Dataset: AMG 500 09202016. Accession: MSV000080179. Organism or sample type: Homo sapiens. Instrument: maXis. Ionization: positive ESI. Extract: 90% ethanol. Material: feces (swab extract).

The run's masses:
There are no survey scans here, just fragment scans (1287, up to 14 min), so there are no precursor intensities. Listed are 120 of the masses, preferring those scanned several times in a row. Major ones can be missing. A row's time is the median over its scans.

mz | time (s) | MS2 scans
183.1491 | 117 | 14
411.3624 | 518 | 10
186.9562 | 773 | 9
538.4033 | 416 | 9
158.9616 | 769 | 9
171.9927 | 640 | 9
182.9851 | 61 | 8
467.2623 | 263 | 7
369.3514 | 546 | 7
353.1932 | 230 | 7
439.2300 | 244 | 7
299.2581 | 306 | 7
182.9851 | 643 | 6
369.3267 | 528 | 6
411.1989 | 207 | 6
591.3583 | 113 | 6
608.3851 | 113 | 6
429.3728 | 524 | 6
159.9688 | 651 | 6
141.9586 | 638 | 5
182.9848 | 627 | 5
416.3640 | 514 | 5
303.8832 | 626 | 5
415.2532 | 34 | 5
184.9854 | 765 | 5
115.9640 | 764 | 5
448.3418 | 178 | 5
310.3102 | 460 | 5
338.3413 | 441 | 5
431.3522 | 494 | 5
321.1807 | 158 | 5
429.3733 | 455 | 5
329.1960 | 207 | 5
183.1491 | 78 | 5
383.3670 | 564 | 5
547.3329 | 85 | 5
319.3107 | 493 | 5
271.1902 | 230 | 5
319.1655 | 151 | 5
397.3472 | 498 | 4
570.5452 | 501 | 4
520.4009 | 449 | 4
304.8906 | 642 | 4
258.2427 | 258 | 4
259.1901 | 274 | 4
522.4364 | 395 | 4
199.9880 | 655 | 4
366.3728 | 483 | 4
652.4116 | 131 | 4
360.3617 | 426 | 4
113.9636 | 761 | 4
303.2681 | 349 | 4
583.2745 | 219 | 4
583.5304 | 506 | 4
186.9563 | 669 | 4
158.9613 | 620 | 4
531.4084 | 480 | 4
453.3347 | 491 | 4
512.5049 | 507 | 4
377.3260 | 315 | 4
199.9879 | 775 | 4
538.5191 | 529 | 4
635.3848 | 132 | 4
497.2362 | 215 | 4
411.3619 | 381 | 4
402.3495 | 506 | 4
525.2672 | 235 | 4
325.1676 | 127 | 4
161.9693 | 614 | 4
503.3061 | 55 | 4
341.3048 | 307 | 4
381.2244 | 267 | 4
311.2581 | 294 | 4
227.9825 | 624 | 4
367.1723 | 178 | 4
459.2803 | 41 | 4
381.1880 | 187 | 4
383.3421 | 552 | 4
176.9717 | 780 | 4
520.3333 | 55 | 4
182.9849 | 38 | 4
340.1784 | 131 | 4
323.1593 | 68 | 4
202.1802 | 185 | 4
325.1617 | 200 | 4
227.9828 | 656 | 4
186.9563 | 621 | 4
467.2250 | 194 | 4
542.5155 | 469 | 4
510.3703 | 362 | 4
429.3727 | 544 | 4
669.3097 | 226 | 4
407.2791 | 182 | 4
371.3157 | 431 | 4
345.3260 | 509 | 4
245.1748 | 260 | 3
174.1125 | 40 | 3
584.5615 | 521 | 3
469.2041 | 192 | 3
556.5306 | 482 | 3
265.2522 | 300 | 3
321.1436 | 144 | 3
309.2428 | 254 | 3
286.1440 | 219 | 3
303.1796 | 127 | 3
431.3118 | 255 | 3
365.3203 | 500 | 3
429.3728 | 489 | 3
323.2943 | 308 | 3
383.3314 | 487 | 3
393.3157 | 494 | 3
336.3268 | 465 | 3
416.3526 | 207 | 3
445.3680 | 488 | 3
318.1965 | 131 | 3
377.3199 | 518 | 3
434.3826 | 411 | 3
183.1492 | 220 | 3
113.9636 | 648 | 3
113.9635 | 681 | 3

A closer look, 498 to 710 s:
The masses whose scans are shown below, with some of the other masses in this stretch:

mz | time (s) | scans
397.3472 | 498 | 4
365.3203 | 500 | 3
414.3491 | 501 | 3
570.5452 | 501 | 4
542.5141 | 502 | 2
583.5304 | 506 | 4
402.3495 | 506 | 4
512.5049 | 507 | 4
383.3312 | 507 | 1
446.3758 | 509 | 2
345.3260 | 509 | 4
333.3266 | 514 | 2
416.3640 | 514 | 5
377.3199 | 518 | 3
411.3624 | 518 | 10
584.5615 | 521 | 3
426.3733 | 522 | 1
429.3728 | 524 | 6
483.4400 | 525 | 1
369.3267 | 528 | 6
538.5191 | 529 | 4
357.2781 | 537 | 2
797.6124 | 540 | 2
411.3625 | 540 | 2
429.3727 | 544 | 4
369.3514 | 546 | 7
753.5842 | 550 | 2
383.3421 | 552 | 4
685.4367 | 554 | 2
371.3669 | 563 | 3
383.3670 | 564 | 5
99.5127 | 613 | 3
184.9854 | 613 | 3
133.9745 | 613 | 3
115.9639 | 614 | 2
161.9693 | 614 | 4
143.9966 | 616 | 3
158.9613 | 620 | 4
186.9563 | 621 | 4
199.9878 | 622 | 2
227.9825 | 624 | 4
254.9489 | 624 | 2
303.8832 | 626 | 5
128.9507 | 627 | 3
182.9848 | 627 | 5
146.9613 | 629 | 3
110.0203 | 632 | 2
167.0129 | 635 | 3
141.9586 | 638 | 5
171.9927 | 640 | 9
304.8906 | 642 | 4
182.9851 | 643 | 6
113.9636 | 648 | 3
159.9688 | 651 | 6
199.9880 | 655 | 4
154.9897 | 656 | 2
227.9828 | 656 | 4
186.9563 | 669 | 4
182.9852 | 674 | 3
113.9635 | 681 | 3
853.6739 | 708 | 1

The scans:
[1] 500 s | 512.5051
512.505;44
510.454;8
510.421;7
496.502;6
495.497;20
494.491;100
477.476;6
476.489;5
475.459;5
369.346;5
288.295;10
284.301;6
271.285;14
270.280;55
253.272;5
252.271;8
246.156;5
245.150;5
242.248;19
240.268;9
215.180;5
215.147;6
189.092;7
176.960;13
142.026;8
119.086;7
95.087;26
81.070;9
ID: The ion is C32H66NO3+. A better scan would help confirm this.

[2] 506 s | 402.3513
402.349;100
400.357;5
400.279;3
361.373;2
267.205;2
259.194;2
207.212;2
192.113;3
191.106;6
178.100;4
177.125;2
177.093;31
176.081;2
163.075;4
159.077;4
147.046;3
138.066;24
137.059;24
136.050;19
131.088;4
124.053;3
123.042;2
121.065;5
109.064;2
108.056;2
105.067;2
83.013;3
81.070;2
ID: Low-mass fragments fit 138.066 C6H8N3O+, 121.065 C8H9O+, 83.013 C4H3O2+, 81.070 C6H9+.

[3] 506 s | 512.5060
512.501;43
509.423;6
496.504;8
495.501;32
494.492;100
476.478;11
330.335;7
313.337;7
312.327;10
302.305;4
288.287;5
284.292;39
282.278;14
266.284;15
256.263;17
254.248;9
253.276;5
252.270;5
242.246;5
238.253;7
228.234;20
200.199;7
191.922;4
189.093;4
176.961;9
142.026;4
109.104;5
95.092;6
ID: A weak lead: Cer 32:0;O2, C32H65NO3, [M+H]+. Confidence 0.60.
Fragment ions:
- 512.501: C32H66NO3+ precursor
- 494.492: C32H64NO2+ (loss of H2O)
- 330.335: C20H44NO2+ (loss of C12H22O)
- 302.305: C18H40NO2+
- 282.278: C18H36NO+
- 266.284: C18H36N+
- 256.263: C16H34NO+
- 254.248: C16H32NO+
- 238.253: C16H32N+

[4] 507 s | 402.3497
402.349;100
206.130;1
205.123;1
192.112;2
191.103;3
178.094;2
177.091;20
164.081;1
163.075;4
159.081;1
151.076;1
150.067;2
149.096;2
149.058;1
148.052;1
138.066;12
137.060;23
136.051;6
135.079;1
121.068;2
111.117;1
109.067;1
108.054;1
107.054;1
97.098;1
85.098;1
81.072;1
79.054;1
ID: Low-mass fragments fit 151.076 C9H11O2+, 149.096 C10H13O+. Candidate ion formulas, none certain: C23H49NO2P+, score 0.10.

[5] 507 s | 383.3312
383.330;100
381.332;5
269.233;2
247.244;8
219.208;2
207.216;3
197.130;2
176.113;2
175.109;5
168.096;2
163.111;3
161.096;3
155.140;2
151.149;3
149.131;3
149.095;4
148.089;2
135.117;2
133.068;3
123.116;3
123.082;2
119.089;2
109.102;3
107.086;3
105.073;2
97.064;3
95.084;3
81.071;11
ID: Tentative composition C27H43O+.

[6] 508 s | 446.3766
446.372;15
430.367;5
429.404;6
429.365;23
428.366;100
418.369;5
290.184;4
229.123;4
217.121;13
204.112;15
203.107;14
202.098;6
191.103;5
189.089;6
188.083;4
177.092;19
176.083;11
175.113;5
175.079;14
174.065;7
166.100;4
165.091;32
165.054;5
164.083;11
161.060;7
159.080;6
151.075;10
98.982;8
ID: Neutral losses: H2O to 428.366. Low-mass fragments fit 165.091 C10H13O2+.

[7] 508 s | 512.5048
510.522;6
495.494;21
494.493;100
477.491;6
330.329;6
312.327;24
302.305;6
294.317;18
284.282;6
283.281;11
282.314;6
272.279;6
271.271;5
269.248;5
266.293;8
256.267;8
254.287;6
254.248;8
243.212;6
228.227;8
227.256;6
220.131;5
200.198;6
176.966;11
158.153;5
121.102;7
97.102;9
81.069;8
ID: Probably Cer 32:0;O2, C32H65NO3, as [M+H]+. Confidence 0.75.
Fragment ions:
- 494.493: C32H64NO2+ (loss of H2O)
- 312.327: C20H42NO+
- 302.305: C18H40NO2+
- 294.317: C20H40N+
- 282.314: C19H40N+
- 269.248: C17H33O2+
- 254.248: C16H32NO+
- 158.153: C9H20NO+
- 121.102: C9H13+
- 81.069: C6H9+

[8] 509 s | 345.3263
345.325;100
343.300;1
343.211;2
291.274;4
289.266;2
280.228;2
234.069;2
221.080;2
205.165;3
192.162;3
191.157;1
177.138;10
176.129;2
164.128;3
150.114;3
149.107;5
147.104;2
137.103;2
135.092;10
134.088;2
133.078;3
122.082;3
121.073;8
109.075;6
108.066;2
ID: Tentative composition C23H41N2+.

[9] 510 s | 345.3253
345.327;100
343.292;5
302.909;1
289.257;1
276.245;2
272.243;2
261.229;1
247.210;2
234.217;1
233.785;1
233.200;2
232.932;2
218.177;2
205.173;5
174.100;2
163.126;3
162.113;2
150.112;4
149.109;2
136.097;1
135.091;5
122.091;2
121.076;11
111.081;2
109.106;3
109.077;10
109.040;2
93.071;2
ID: Tentative composition C23H41N2+. A better scan would help confirm this.

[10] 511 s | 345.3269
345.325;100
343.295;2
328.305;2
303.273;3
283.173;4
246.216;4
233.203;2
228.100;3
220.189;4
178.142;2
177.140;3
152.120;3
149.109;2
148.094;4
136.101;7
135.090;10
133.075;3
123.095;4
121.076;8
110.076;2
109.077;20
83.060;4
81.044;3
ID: Tentative composition C23H41N2+. A better scan would help confirm this.

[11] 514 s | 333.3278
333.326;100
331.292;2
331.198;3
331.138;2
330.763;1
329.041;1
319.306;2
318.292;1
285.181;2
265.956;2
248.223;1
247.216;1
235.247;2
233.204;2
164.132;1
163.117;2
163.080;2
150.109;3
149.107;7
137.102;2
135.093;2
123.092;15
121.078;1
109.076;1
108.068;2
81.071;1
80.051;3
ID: The ion is C22H41N2+. A better scan would help confirm this.

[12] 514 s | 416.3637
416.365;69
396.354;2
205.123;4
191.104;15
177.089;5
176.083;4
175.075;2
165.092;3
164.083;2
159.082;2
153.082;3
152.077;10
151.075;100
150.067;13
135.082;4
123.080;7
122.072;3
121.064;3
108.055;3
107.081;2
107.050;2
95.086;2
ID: Candidate ion formulas, none certain: C26H46N3O+, score 0.20.

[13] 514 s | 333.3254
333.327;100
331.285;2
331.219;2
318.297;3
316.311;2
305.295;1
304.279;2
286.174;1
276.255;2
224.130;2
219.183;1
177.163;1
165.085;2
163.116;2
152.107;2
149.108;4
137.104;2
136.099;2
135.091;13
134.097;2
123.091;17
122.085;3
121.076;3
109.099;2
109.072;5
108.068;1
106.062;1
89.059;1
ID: Likely formula C22H40N2 ([M+H]+, ion C22H41N2+). Confidence 0.78.
Ranked candidates for C22H40N2 [M+H]+:
- 10% 1-N,4-N-dioctylbenzene-1,4-diamine, CCCCCCCCNc1ccc(NCCCCCCCC)cc1
- 90% something else
Fragment ions:
- 333.327: C22H41N2+ precursor
- 305.295: C20H37N2+ (loss of C2H4)
- 276.255: C18H32N2+•
- 177.163: C13H21+ (loss of C9H20N2)
- 149.108: C9H13N2+ (loss of C13H28)
- 136.099: C8H12N2+•
- 135.091: C8H11N2+ (loss of C14H30)
- 123.091: C7H11N2+
- 122.085: C7H10N2+•
- 121.076: C7H9N2+

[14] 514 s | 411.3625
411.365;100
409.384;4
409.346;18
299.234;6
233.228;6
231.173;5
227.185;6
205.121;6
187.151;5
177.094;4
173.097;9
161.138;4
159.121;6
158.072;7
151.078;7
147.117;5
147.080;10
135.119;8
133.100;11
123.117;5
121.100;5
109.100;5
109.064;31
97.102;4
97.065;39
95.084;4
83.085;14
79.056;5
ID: Low-mass fragments fit 147.117 C11H15+, 123.117 C9H15+, 109.100 C8H13+, 97.102 C7H13+, 97.065 C6H9O+, 83.085 C6H11+.

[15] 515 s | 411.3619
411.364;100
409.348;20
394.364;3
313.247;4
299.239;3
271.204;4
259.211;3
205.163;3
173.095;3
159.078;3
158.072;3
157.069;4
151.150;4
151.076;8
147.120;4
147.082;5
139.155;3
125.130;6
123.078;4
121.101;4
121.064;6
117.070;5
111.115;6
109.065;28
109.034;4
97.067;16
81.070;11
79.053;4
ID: Tentative composition C29H47O+. A better scan would help confirm this.

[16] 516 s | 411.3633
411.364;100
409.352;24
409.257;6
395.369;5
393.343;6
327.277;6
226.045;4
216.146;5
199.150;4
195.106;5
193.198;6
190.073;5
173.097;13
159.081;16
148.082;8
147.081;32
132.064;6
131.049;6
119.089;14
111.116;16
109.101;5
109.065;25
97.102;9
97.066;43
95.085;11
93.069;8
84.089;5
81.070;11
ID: Low-mass fragments fit 111.116 C8H15+, 109.101 C8H13+, 109.065 C7H9O+, 95.085 C7H11+, 93.069 C7H9+, 81.070 C6H9+.

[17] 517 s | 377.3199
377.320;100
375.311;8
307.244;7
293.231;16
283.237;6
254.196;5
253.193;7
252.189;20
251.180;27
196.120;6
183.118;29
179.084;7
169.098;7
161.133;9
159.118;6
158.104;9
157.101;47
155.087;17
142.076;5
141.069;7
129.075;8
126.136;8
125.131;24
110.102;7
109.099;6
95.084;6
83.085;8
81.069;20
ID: Tentative composition C28H41+. A better scan would help confirm this.

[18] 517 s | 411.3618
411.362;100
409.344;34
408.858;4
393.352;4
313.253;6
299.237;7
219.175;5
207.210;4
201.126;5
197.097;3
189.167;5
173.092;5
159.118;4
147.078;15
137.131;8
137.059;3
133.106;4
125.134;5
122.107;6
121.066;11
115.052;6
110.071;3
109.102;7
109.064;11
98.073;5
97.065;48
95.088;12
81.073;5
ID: Likely formula C29H46O ([M+H]+, ion C29H47O+).

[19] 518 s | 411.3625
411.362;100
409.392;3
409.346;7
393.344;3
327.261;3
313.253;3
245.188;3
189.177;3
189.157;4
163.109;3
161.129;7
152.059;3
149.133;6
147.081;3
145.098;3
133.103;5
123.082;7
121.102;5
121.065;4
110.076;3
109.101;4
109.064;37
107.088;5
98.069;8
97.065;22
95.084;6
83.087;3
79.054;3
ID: Tentative composition C29H47O+. Confidence 0.57.
Ranked candidates for C29H46O [M+H]+:
- 14% Stigmasta-4,22-dien-3-one, CCC(C=CC(C)C1CCC2C3CCC4=CC(=O)CCC4(C)C3CCC12C)C(C)C
- 5% C=C(CCC(C)C1CCC2C3CCC4=CC(=O)CCC4(C)C3CCC12C)C(C)(C)C
- 5% C=C(C)C(C)(C)CCC(C)C1CCC2C3CCC4=CC(=O)CCC4(C)C3CCC12C
- 3% CCC(=CCC(C)C)C(C)C1CCC2C3CCC4=CC(=O)CCC4(C)C3CCC12C
- 3% CC=C(CCC(C)C1CCC2C3CCC4=CC(=O)CCC4(C)C3CCC12C)C(C)C
- 70% something else
Fragment ions:
- 411.362: C29H47O+ precursor
- 313.253: C22H33O+ (loss of C7H14)
- 149.133: C11H17+
- 147.081: C10H11O+
- 121.065: C8H9O+
- 109.101: C8H13+
- 109.064: C7H9O+
- 97.065: C6H9O+
- 95.084: C7H11+
- 79.054: C6H7+

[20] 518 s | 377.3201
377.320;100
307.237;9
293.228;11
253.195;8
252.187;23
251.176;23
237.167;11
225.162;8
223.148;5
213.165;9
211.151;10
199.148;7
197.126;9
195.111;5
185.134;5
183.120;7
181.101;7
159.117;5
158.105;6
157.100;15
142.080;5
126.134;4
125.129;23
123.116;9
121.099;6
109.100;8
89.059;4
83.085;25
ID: The ion is C28H41+. A better scan would help confirm this.

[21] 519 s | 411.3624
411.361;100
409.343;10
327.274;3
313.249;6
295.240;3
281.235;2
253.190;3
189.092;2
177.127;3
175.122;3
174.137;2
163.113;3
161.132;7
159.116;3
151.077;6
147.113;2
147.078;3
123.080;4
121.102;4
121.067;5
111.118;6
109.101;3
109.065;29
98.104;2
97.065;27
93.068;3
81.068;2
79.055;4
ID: Tentative composition C29H47O+. Confidence 0.59.
Ranked candidates for C29H46O [M+H]+:
- 10% Stigmasta-4,22-dien-3-one, CCC(C=CC(C)C1CCC2C3CCC4=CC(=O)CCC4(C)C3CCC12C)C(C)C
- 8% CC(C)=C(C)CCC(C)C1CCC2C3C(C)CC4=CC(=O)CCC4(C)C3CCC12C
- 5% C=C(CCC(C)C1CCC2C3CCC4=CC(=O)CCC4(C)C3CCC12C)C(C)(C)C
- 5% C=C(C)C(C)(C)CCC(C)C1CCC2C3CCC4=CC(=O)CCC4(C)C3CCC12C
- 4% CCC(=CCC(C)C)C(C)C1CCC2C3CCC4=CC(=O)CCC4(C)C3CCC12C
- 68% something else
Fragment ions:
- 411.361: C29H47O+ precursor
- 177.127: C12H17O+
- 161.132: C12H17+
- 159.116: C12H15+
- 123.080: C8H11O+
- 109.101: C8H13+
- 109.065: C7H9O+
- 97.065: C6H9O+

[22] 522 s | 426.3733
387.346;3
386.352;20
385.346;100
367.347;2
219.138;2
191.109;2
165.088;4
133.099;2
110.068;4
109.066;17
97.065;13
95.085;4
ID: Candidate ion formulas, none certain: C29H48NO+, score 0.82. If right, neutral C29H47NO, [M+H]+. Under C29H48NO+: assigned ions: 385.346 C27H45O+, 97.065 C6H9O+.

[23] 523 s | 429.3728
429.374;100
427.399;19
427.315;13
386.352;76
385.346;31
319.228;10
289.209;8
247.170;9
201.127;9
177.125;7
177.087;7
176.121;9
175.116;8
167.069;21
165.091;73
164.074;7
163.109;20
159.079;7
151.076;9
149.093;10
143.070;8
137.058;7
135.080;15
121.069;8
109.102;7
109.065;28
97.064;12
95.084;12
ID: Tentative composition C29H49O2+.

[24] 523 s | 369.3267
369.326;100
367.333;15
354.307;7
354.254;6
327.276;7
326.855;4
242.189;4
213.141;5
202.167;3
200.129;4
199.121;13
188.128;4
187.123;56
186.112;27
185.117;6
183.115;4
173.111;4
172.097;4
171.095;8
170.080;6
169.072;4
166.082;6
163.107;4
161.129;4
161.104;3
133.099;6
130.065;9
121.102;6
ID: Tentative composition C25H41N2+.

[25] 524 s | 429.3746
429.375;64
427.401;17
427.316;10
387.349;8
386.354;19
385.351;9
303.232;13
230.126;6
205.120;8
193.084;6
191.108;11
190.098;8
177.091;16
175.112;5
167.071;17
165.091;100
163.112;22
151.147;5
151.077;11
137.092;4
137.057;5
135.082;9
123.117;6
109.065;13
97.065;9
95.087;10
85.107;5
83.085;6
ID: Low-mass fragments fit 167.071 C9H11O3+, 165.091 C10H13O2+, 163.112 C11H15O+, 123.117 C9H15+, 109.065 C7H9O+, 97.065 C6H9O+, 83.085 C6H11+.

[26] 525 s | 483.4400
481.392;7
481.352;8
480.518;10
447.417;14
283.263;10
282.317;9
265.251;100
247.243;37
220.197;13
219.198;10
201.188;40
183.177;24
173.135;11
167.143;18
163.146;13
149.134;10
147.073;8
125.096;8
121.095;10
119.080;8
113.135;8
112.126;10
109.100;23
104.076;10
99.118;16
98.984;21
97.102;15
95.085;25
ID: [M+H]+ of C30H58O4; a weak lead is FAHFA 30:0, CCCCCCCCCCCC(=O)OC(CCCCCCCCC)CCCCCCCC(=O)O or something close to it.

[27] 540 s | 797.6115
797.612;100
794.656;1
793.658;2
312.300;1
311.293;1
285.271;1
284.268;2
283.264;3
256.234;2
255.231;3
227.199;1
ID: Tentative composition C44H86NaO10+. This ion alone may not settle the call.

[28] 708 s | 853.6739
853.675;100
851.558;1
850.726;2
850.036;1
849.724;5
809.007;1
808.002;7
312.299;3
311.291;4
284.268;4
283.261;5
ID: The ion is C48H94NaO10+. This ion alone may not settle the call.

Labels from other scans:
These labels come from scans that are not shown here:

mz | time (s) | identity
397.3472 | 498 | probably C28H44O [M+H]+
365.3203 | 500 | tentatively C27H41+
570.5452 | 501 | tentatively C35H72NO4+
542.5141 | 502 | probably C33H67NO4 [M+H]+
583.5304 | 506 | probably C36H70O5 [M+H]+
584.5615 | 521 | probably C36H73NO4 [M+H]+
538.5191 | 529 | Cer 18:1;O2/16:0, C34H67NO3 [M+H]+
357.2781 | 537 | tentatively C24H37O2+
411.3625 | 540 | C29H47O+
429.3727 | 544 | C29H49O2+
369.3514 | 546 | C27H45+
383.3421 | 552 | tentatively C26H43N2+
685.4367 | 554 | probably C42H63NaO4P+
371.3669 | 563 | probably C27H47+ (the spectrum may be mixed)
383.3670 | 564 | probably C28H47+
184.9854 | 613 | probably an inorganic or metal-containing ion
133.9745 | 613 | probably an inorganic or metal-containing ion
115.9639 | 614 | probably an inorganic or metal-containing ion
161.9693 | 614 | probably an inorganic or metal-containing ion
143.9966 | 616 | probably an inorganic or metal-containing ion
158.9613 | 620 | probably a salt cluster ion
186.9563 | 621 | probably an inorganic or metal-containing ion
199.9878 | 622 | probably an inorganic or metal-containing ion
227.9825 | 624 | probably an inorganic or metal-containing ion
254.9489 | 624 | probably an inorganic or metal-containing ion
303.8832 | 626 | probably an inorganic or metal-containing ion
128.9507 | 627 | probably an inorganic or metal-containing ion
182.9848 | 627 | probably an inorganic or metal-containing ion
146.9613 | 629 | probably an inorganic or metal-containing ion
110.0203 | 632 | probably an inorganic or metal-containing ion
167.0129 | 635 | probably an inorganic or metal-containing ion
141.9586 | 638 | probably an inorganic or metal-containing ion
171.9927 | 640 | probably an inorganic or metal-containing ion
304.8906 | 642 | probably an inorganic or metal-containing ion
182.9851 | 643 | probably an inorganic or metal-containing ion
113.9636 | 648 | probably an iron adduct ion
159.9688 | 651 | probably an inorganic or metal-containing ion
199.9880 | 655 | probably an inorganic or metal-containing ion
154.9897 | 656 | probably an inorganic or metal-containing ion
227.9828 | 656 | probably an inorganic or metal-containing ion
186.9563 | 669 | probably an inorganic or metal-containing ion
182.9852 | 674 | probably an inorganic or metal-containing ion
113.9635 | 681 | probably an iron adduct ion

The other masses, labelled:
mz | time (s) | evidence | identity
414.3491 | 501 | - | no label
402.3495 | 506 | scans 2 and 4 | no label
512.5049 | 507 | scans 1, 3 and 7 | likely Cer 32:0;O2, C32H65NO3 [M+H]+
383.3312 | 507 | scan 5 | tentatively C27H43O+
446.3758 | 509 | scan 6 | no label
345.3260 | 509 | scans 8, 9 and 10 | tentatively C23H41N2+
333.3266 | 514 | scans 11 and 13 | probably C22H40N2 [M+H]+
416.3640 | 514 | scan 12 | no label
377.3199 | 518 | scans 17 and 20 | tentatively C28H41+
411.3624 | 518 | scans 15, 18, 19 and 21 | probably C29H46O [M+H]+
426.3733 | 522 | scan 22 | no label
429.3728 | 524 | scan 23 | tentatively C29H49O2+
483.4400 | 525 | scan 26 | tentatively FAHFA 30:0 or an isomer, C30H58O4 [M+H]+
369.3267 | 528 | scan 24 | tentatively C25H41N2+
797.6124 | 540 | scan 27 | tentatively C44H86NaO10+
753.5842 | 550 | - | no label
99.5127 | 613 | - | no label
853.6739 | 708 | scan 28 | probably C48H94NaO10+